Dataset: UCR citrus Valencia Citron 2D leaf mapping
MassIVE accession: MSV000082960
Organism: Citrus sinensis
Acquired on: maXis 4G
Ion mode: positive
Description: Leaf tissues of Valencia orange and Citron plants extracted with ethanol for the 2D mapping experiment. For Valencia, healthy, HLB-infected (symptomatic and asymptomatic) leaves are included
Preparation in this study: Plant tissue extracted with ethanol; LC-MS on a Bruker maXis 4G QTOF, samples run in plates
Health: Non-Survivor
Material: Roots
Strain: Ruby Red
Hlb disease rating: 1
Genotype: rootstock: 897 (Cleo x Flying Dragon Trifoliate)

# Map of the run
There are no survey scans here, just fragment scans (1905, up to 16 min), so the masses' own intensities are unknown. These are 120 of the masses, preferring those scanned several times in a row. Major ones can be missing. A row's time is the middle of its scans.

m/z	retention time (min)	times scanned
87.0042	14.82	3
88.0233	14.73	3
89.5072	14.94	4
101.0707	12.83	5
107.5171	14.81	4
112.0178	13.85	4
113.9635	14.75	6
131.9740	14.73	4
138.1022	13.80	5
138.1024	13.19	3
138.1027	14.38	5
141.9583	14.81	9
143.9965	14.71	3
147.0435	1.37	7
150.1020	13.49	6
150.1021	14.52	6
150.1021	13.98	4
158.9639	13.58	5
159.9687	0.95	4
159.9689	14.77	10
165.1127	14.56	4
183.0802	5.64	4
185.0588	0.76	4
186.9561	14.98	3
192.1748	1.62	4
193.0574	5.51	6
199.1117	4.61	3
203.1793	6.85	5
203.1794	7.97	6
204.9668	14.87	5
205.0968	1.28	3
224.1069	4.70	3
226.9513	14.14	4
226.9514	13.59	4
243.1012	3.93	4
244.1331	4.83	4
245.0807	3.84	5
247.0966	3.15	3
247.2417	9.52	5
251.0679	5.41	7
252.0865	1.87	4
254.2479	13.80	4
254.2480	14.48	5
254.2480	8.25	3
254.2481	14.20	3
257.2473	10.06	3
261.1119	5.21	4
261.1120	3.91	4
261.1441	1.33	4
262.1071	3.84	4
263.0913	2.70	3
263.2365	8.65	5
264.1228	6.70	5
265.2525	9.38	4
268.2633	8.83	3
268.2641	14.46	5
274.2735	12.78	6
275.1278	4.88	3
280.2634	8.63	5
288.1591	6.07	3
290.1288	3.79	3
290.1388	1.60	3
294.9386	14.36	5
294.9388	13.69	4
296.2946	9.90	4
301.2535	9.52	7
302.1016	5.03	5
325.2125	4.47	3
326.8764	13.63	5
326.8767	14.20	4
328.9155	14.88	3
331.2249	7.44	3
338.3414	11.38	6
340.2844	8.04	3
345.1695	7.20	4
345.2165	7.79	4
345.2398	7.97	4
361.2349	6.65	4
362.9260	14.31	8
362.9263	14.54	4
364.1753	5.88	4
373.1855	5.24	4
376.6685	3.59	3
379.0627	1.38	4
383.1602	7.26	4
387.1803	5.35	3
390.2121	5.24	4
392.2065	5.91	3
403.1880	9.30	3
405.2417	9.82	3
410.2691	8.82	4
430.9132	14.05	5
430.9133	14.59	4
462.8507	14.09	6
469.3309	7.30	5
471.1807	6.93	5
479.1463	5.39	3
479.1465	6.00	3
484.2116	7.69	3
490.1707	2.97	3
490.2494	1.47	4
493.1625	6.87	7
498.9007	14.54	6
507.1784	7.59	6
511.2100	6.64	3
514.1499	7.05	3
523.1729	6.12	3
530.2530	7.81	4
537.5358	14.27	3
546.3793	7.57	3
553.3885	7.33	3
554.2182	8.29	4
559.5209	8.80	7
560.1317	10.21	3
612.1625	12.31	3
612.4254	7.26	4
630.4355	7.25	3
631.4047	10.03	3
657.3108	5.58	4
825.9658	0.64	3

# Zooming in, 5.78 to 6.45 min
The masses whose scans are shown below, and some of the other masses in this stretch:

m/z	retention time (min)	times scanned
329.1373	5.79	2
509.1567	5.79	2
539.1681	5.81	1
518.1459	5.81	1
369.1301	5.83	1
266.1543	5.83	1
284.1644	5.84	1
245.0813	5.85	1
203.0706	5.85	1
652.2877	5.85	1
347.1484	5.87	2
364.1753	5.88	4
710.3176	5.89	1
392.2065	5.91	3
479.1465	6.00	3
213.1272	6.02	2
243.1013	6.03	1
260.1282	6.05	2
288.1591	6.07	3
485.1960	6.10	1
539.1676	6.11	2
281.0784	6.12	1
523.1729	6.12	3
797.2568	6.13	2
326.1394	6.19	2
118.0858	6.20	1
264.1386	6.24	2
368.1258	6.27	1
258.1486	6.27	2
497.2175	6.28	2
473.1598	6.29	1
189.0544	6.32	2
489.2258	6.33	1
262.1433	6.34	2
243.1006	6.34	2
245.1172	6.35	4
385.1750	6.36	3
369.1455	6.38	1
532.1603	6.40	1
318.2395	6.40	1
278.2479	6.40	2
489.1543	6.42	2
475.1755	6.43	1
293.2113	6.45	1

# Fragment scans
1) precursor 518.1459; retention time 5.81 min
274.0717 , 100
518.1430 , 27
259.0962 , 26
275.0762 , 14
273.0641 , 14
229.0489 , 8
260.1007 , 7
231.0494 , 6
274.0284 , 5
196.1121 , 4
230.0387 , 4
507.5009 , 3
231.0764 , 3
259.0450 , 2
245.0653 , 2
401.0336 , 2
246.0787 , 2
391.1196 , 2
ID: C28H24NO9+; most likely C28H23NO9 as [M+H]+. No structure assigned. A better scan would help confirm this.
Fragment ions:
  196.1121 = C14H14N+
  229.0489 = C13H9O4+
  231.0494 = C9H11O7+
  259.0962 = C15H15O4+
  274.0717 = C14H12NO5+
  518.1430 = C28H24NO9+ precursor
Ranked candidates for C28H23NO9 [M+H]+:
  0.23 COc1cc(O)c2c(=O)c3ccc(O)c(OC4c5c(ccc6ccc(=O)oc56)OC(C)(C)C4O)c3[nH]c2c1
  0.77 other

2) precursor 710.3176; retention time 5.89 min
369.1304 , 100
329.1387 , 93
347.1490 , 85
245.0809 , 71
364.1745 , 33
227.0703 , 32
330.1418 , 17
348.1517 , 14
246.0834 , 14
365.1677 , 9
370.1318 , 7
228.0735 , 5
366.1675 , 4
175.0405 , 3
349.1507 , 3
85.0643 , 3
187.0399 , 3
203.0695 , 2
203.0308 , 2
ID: C38H48NO12+; most likely C19H22O6 as [2M+NH4]+. No structure assigned. Another ion of the same compound would help confirm this.
Fragment ions:
  227.0703 = C14H11O3+
  245.0809 = C14H13O4+
  329.1387 = C19H21O5+
  347.1490 = C19H23O6+
  364.1745 = C19H26NO6+
  369.1304 = C21H21O6+

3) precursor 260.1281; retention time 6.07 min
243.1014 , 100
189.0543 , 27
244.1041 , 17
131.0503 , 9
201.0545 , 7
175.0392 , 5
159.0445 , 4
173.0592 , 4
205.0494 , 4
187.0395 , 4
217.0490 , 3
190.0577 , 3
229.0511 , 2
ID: The ion is C15H18NO3+. Class: Coumarins and derivatives.
Fragment ions:
  131.0503 = C9H7O+
  159.0445 = C10H7O2+
  173.0592 = C11H9O2+ loss of C4H9NO
  175.0392 = C10H7O3+ loss of C5H11N
  187.0395 = C11H7O3+ loss of C4H11N
  189.0543 = C11H9O3+ loss of C4H9N
  201.0545 = C12H9O3+ loss of C3H9N
  243.1014 = C15H15O3+ loss of NH3

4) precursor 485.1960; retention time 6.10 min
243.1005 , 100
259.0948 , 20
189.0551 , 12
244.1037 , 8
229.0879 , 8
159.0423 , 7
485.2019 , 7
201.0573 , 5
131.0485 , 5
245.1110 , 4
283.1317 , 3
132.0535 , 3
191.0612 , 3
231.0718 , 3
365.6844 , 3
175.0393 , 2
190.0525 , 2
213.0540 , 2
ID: Ion formula probably C30H29O6+.
Fragment ions:
  131.0485 = C9H7O+
  159.0423 = C10H7O2+
  189.0551 = C11H9O3+
  243.1005 = C15H15O3+
  259.0948 = C15H15O4+

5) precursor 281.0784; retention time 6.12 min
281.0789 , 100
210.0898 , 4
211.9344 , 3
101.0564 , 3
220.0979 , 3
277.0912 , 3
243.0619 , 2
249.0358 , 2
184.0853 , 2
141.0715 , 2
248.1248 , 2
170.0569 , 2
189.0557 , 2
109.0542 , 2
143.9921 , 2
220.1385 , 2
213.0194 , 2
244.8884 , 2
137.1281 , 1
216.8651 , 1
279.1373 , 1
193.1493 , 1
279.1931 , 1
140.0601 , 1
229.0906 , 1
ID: The ion is C15H14NaO4+. Another ion of the same compound would help confirm this.

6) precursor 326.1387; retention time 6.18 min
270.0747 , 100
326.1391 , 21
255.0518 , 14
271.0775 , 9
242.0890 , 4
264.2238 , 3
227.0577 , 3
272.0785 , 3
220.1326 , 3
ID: C19H20NO4+; most likely C19H19NO4 as [M+H]+. No structure assigned. A better scan would help confirm this.
Fragment ions:
  270.0747 = C15H12NO4+ loss of C4H8
  326.1391 = C19H20NO4+ precursor
Ranked candidates for C19H19NO4 [M+H]+:
  0.10 Buxifoliadine C, COc1cc2[nH]c3c(O)cccc3c(=O)c2c(O)c1CC=C(C)C
  0.03 Junosine, CC(C)=CCc1c(O)cc2c(c1O)c(=O)c1cccc(O)c1n2C
  0.03 Glycocitrine-I, CC(C)=CCc1c(O)cc(O)c2c(=O)c3cccc(O)c3n(C)c12
  0.84 other

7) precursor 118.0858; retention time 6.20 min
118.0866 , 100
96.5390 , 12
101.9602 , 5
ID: Ion formula probably C5H12NO2+. A better scan would help confirm this.

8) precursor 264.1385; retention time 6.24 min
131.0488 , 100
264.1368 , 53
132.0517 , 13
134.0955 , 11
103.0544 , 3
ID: C18H18NO+; most likely C18H17NO as [M+H]+. No structure assigned.
Fragment ions:
  131.0488 = C9H7O+
  134.0955 = C9H12N+
  264.1368 = C18H18NO+ precursor
Ranked candidates for C18H17NO [M+H]+:
  0.49 N-methyl-3-phenyl-N-[(Z)-2-phenylethenyl]prop-2-enamide, CN(C=Cc1ccccc1)C(=O)C=Cc1ccccc1
  0.51 other

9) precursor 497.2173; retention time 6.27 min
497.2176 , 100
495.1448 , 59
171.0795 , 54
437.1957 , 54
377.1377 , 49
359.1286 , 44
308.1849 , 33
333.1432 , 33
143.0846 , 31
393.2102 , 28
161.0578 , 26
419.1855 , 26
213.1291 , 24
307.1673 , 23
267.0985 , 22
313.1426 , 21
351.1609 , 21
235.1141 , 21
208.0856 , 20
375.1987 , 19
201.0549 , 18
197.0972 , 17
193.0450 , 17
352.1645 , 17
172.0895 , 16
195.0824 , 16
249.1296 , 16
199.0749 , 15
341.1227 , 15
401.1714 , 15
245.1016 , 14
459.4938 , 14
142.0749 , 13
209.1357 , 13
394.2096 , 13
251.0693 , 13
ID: Ion formula probably C28H33O8+. A better scan would help confirm this.

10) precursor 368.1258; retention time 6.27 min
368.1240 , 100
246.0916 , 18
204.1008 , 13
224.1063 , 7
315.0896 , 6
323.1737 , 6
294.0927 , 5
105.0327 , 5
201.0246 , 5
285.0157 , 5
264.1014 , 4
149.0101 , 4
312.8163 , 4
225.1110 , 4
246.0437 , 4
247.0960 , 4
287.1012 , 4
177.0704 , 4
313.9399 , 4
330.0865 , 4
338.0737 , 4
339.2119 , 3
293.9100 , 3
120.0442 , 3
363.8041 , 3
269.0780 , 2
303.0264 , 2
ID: C22H19NNaO3+; most likely C22H19NO3 as [M+Na]+. No structure assigned. Another ion of the same compound would help confirm this.
Fragment ions:
  105.0327 = C7H5O+
  120.0442 = C7H6NO+
  177.0704 = C14H9+
  224.1063 = C15H14NO+
  246.0916 = C17H12NO+
  287.1012 = C18H16NaO2+ loss of C4H3NO
  294.0927 = C21H12NO+
  368.1240 = C22H19NNaO3+ precursor

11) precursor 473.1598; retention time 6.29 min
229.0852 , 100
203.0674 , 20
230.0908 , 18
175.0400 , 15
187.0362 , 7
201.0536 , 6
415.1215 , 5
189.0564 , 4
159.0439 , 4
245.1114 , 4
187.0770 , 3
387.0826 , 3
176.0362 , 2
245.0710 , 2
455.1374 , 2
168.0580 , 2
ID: C28H25O7+; most likely C28H24O7 as [M+H]+. No structure assigned. A better scan would help confirm this.
Fragment ions:
  159.0439 = C10H7O2+
  175.0400 = C10H7O3+
  201.0536 = C12H9O3+
  229.0852 = C14H13O3+

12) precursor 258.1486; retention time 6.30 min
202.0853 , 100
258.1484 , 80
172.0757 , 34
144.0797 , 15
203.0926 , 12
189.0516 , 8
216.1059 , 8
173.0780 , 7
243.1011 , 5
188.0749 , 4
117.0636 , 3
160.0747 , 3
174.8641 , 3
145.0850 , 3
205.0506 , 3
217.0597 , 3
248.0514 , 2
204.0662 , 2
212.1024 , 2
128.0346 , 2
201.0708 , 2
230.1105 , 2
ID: C16H20NO2+; most likely C16H19NO2 as [M+H]+. No structure assigned.
Fragment ions:
  144.0797 = C10H10N+
  172.0757 = C11H10NO+ loss of C5H10O
  202.0853 = C12H12NO2+ loss of C4H8
  258.1484 = C16H20NO2+ precursor
Ranked candidates for C16H19NO2 [M+H]+:
  0.31 4-methoxy-1-methyl-3-(3-methylbut-2-enyl)quinolin-2-one, COc1c(CC=C(C)C)c(=O)n(C)c2ccccc12
  0.69 other

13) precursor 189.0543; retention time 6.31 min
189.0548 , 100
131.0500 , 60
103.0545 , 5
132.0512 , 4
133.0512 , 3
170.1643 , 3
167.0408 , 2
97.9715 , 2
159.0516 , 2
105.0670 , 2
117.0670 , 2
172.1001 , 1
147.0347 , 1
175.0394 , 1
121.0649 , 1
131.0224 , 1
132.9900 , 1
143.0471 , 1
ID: C11H9O3+; most likely C11H8O3 as [M+H]+. No structure assigned. A better scan would help confirm this.
Fragment ions:
  103.0545 = C8H7+ loss of C3H2O3
  131.0500 = C9H7O+ loss of C2H2O2
  189.0548 = C11H9O3+ precursor

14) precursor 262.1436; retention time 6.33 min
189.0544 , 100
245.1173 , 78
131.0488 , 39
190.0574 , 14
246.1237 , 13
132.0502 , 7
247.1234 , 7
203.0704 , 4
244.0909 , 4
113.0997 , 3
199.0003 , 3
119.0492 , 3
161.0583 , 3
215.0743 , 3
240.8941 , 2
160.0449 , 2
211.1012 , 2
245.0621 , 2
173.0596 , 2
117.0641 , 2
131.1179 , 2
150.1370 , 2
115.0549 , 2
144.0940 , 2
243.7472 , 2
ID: Tentatively Osthole, COc1ccc2ccc(=O)oc2c1CC=C(C)C (C15H16O3, [M+NH4]+).
Fragment ions:
  131.0488 = C9H7O+
  189.0544 = C11H9O3+ loss of C4H11N
  203.0704 = C12H11O3+ loss of C3H9N
  245.1173 = C15H17O3+ loss of NH3
Ranked candidates for C15H16O3 [M+NH4]+:
  0.56 Osthole, COc1ccc2ccc(=O)oc2c1CC=C(C)C
  0.44 other

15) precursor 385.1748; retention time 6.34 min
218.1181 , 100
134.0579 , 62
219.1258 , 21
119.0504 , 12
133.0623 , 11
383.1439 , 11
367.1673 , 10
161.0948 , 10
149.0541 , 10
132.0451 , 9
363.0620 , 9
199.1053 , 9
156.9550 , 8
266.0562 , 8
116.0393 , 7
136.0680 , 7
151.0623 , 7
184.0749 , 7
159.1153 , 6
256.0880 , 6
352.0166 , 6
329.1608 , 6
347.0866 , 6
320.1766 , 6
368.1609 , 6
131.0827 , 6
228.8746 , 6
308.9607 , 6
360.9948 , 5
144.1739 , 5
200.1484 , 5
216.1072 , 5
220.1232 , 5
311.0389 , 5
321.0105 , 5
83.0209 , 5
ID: C21H25N2O5+; most likely C21H24N2O5 as [M+H]+. No structure assigned.
Fragment ions:
  119.0504 = C8H7O+
  131.0827 = C5H11N2O2+
  132.0451 = C8H6NO+
  149.0541 = C4H9N2O4+
  159.1153 = C12H15+
  161.0948 = C11H13O+
  184.0749 = C12H10NO+
  218.1181 = C13H16NO2+
  367.1673 = C21H23N2O4+ loss of H2O

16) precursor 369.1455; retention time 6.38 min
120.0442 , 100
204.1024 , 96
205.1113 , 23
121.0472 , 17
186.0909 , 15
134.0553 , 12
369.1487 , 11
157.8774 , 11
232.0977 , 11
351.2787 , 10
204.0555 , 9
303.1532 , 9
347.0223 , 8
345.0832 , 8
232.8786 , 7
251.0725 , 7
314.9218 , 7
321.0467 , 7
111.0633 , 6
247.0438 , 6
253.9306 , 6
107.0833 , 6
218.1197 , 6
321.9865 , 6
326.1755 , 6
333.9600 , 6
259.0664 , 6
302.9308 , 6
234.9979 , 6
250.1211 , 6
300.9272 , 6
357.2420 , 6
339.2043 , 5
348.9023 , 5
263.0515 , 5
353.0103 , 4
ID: Ion formula probably C20H21N2O5+.
Fragment ions:
  120.0442 = C7H6NO+
  186.0909 = C12H12NO+
  204.1024 = C12H14NO2+
  232.0977 = C13H14NO3+
  250.1211 = C17H16NO+
Ranked candidates for C20H20N2O5 [M+H]+:
  0.15 CC(C)C(C(=O)Nc1ccc(C(=O)O)cc1)N1C(=O)COc2ccccc21
  0.04 Cc1c(NC(=O)C2CCCO2)cccc1C(=O)Nc1ccccc1C(=O)O
  0.81 other

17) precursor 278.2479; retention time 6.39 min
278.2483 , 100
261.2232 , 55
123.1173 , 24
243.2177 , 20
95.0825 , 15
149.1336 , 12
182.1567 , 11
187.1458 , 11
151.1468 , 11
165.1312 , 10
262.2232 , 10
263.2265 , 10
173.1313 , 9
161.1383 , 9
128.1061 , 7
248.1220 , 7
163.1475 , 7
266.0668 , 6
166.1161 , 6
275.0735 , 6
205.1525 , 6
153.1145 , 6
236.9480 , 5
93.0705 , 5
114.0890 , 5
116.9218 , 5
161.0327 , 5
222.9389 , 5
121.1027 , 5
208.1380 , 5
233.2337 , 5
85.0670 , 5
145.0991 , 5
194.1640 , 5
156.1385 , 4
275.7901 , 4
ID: Tentatively the lipid FA 18:3 amide (C18H31NO, [M+H]+).

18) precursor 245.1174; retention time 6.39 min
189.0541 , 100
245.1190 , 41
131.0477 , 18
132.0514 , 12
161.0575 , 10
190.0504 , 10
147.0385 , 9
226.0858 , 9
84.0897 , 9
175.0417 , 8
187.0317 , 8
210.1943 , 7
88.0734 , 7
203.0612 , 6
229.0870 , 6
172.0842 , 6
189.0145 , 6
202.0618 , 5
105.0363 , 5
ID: Comes out with scan 14, and together they fit one molecule, C15H16O3, as [M+NH4]+ there and [M+H]+ here. Tentatively Osthole, COc1ccc2ccc(=O)oc2c1CC=C(C)C or a related isomer (C15H16O3, [M+H]+). Class: Coumarins and derivatives.
Fragment ions:
  131.0477 = C9H7O+
  189.0541 = C11H9O3+ loss of C4H8
  229.0870 = C14H13O3+ loss of CH4
  245.1190 = C15H17O3+ precursor
Ranked candidates:
  0.43 Osthole, COc1ccc2ccc(=O)oc2c1CC=C(C)C as [M+H]+
  0.07 Osthol, COc1ccc2ccc(=O)oc2c1CCC(C)(C)O as [M+H-H2O]+
  0.04 7-methoxy-8-(3-methylbut-3-enyl)chromen-2-one, C=C(C)CCc1c(OC)ccc2ccc(=O)oc12 as [M+H]+
  0.46 other

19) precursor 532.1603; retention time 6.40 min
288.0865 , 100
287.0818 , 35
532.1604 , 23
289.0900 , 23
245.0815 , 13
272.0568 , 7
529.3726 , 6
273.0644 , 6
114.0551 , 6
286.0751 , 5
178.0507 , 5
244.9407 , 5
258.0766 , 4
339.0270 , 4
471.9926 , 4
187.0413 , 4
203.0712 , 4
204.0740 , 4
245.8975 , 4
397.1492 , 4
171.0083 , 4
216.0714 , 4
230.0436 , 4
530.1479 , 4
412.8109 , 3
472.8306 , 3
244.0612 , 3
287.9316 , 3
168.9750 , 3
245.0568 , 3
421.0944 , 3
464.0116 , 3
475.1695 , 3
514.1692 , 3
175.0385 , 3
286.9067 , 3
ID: C29H26NO9+; most likely C29H25NO9 as [M+H]+. No structure assigned.
Fragment ions:
  114.0551 = C5H8NO2+
  178.0507 = C9H8NO3+
  245.0815 = C14H13O4+
  258.0766 = C14H12NO4+
  272.0568 = C14H10NO5+
  288.0865 = C15H14NO5+
  532.1604 = C29H26NO9+ precursor
Ranked candidates for C29H25NO9 [M+H]+:
  0.45 COc1cc(O)c2c(=O)c3ccc(O)c(OC4c5c(ccc6ccc(=O)oc56)OC(C)(C)C4O)c3n(C)c2c1
  0.55 other

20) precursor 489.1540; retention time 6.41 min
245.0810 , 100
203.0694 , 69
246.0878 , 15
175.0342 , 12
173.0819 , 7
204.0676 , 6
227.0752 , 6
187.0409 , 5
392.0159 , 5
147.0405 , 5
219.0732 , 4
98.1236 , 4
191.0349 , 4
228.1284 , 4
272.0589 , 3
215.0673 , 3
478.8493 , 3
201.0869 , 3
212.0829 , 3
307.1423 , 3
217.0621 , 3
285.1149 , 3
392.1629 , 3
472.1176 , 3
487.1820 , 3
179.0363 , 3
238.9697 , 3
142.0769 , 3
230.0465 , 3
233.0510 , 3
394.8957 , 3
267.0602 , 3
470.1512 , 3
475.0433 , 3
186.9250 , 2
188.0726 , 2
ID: Ion formula probably C28H25O8+.
Fragment ions:
  173.0819 = C8H13O4+
  203.0694 = C12H11O3+
  245.0810 = C14H13O4+

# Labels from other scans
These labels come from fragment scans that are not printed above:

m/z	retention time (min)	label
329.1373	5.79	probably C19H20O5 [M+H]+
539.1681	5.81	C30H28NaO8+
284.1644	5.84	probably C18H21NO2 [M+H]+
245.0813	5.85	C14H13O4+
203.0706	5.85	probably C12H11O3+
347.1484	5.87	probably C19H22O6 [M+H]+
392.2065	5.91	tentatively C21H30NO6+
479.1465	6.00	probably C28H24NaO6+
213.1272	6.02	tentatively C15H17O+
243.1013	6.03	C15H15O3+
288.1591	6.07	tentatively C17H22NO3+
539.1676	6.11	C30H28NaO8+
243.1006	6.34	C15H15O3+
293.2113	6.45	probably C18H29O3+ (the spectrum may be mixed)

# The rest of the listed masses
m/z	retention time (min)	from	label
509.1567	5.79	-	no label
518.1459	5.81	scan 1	probably C28H23NO9 [M+H]+
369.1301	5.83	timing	probably [M+Na]+ of the molecule that gives 347.1484 (C19H22O6)
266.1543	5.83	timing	probably [M+H-H2O]+ of the molecule that gives 284.1644 (C18H21NO2)
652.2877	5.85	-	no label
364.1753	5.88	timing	probably [M+NH4]+ of the molecule that gives 347.1484 (C19H22O6)
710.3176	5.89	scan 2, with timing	probably [2M+NH4]+ of the molecule that gives 347.1484 (C19H22O6)
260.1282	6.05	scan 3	C15H18NO3+
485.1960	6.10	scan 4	tentatively C30H29O6+
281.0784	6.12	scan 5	probably C15H14NaO4+
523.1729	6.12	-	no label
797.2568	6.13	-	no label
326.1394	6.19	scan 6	probably C19H19NO4 [M+H]+
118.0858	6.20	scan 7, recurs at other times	tentatively C5H12NO2+ (perhaps background, or a peak's tail)
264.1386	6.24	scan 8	probably C18H17NO [M+H]+
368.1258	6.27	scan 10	probably C22H19NO3 [M+Na]+
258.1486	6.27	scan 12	probably C16H19NO2 [M+H]+
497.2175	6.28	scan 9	tentatively C28H33O8+
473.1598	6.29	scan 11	probably C28H24O7 [M+H]+
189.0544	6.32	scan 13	probably C11H8O3 [M+H]+
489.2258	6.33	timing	probably [2M+H]+ of the molecule that gives 245.1172 (tentatively Osthole or an isomer)
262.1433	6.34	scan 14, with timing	probably [M+NH4]+ of the molecule that gives 245.1172 (tentatively Osthole or an isomer)
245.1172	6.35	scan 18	tentatively Osthole or an isomer, C15H16O3 [M+H]+
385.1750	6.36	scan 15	probably C21H24N2O5 [M+H]+
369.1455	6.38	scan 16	tentatively C20H21N2O5+
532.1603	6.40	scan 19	probably C29H25NO9 [M+H]+
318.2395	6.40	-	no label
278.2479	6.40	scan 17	tentatively FA 18:3 amide, C18H31NO [M+H]+
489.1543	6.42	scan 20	tentatively C28H25O8+
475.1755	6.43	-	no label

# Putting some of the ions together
- At 5.84 min, 2 masses probably come from one molecule, C18H21NO2: 284.1644 [M+H]+ and 266.1543 [M+H-H2O]+.
- At 5.87 min, 4 masses probably come from one molecule, C19H22O6: 347.1484 [M+H]+, 369.1301 [M+Na]+, 364.1753 [M+NH4]+ and 710.3176 [2M+NH4]+.
- At 6.35 min, 3 masses probably come from one molecule, tentatively Osthole or an isomer (C15H16O3): 245.1172 [M+H]+, 262.1433 [M+NH4]+ and 489.2258 [2M+H]+.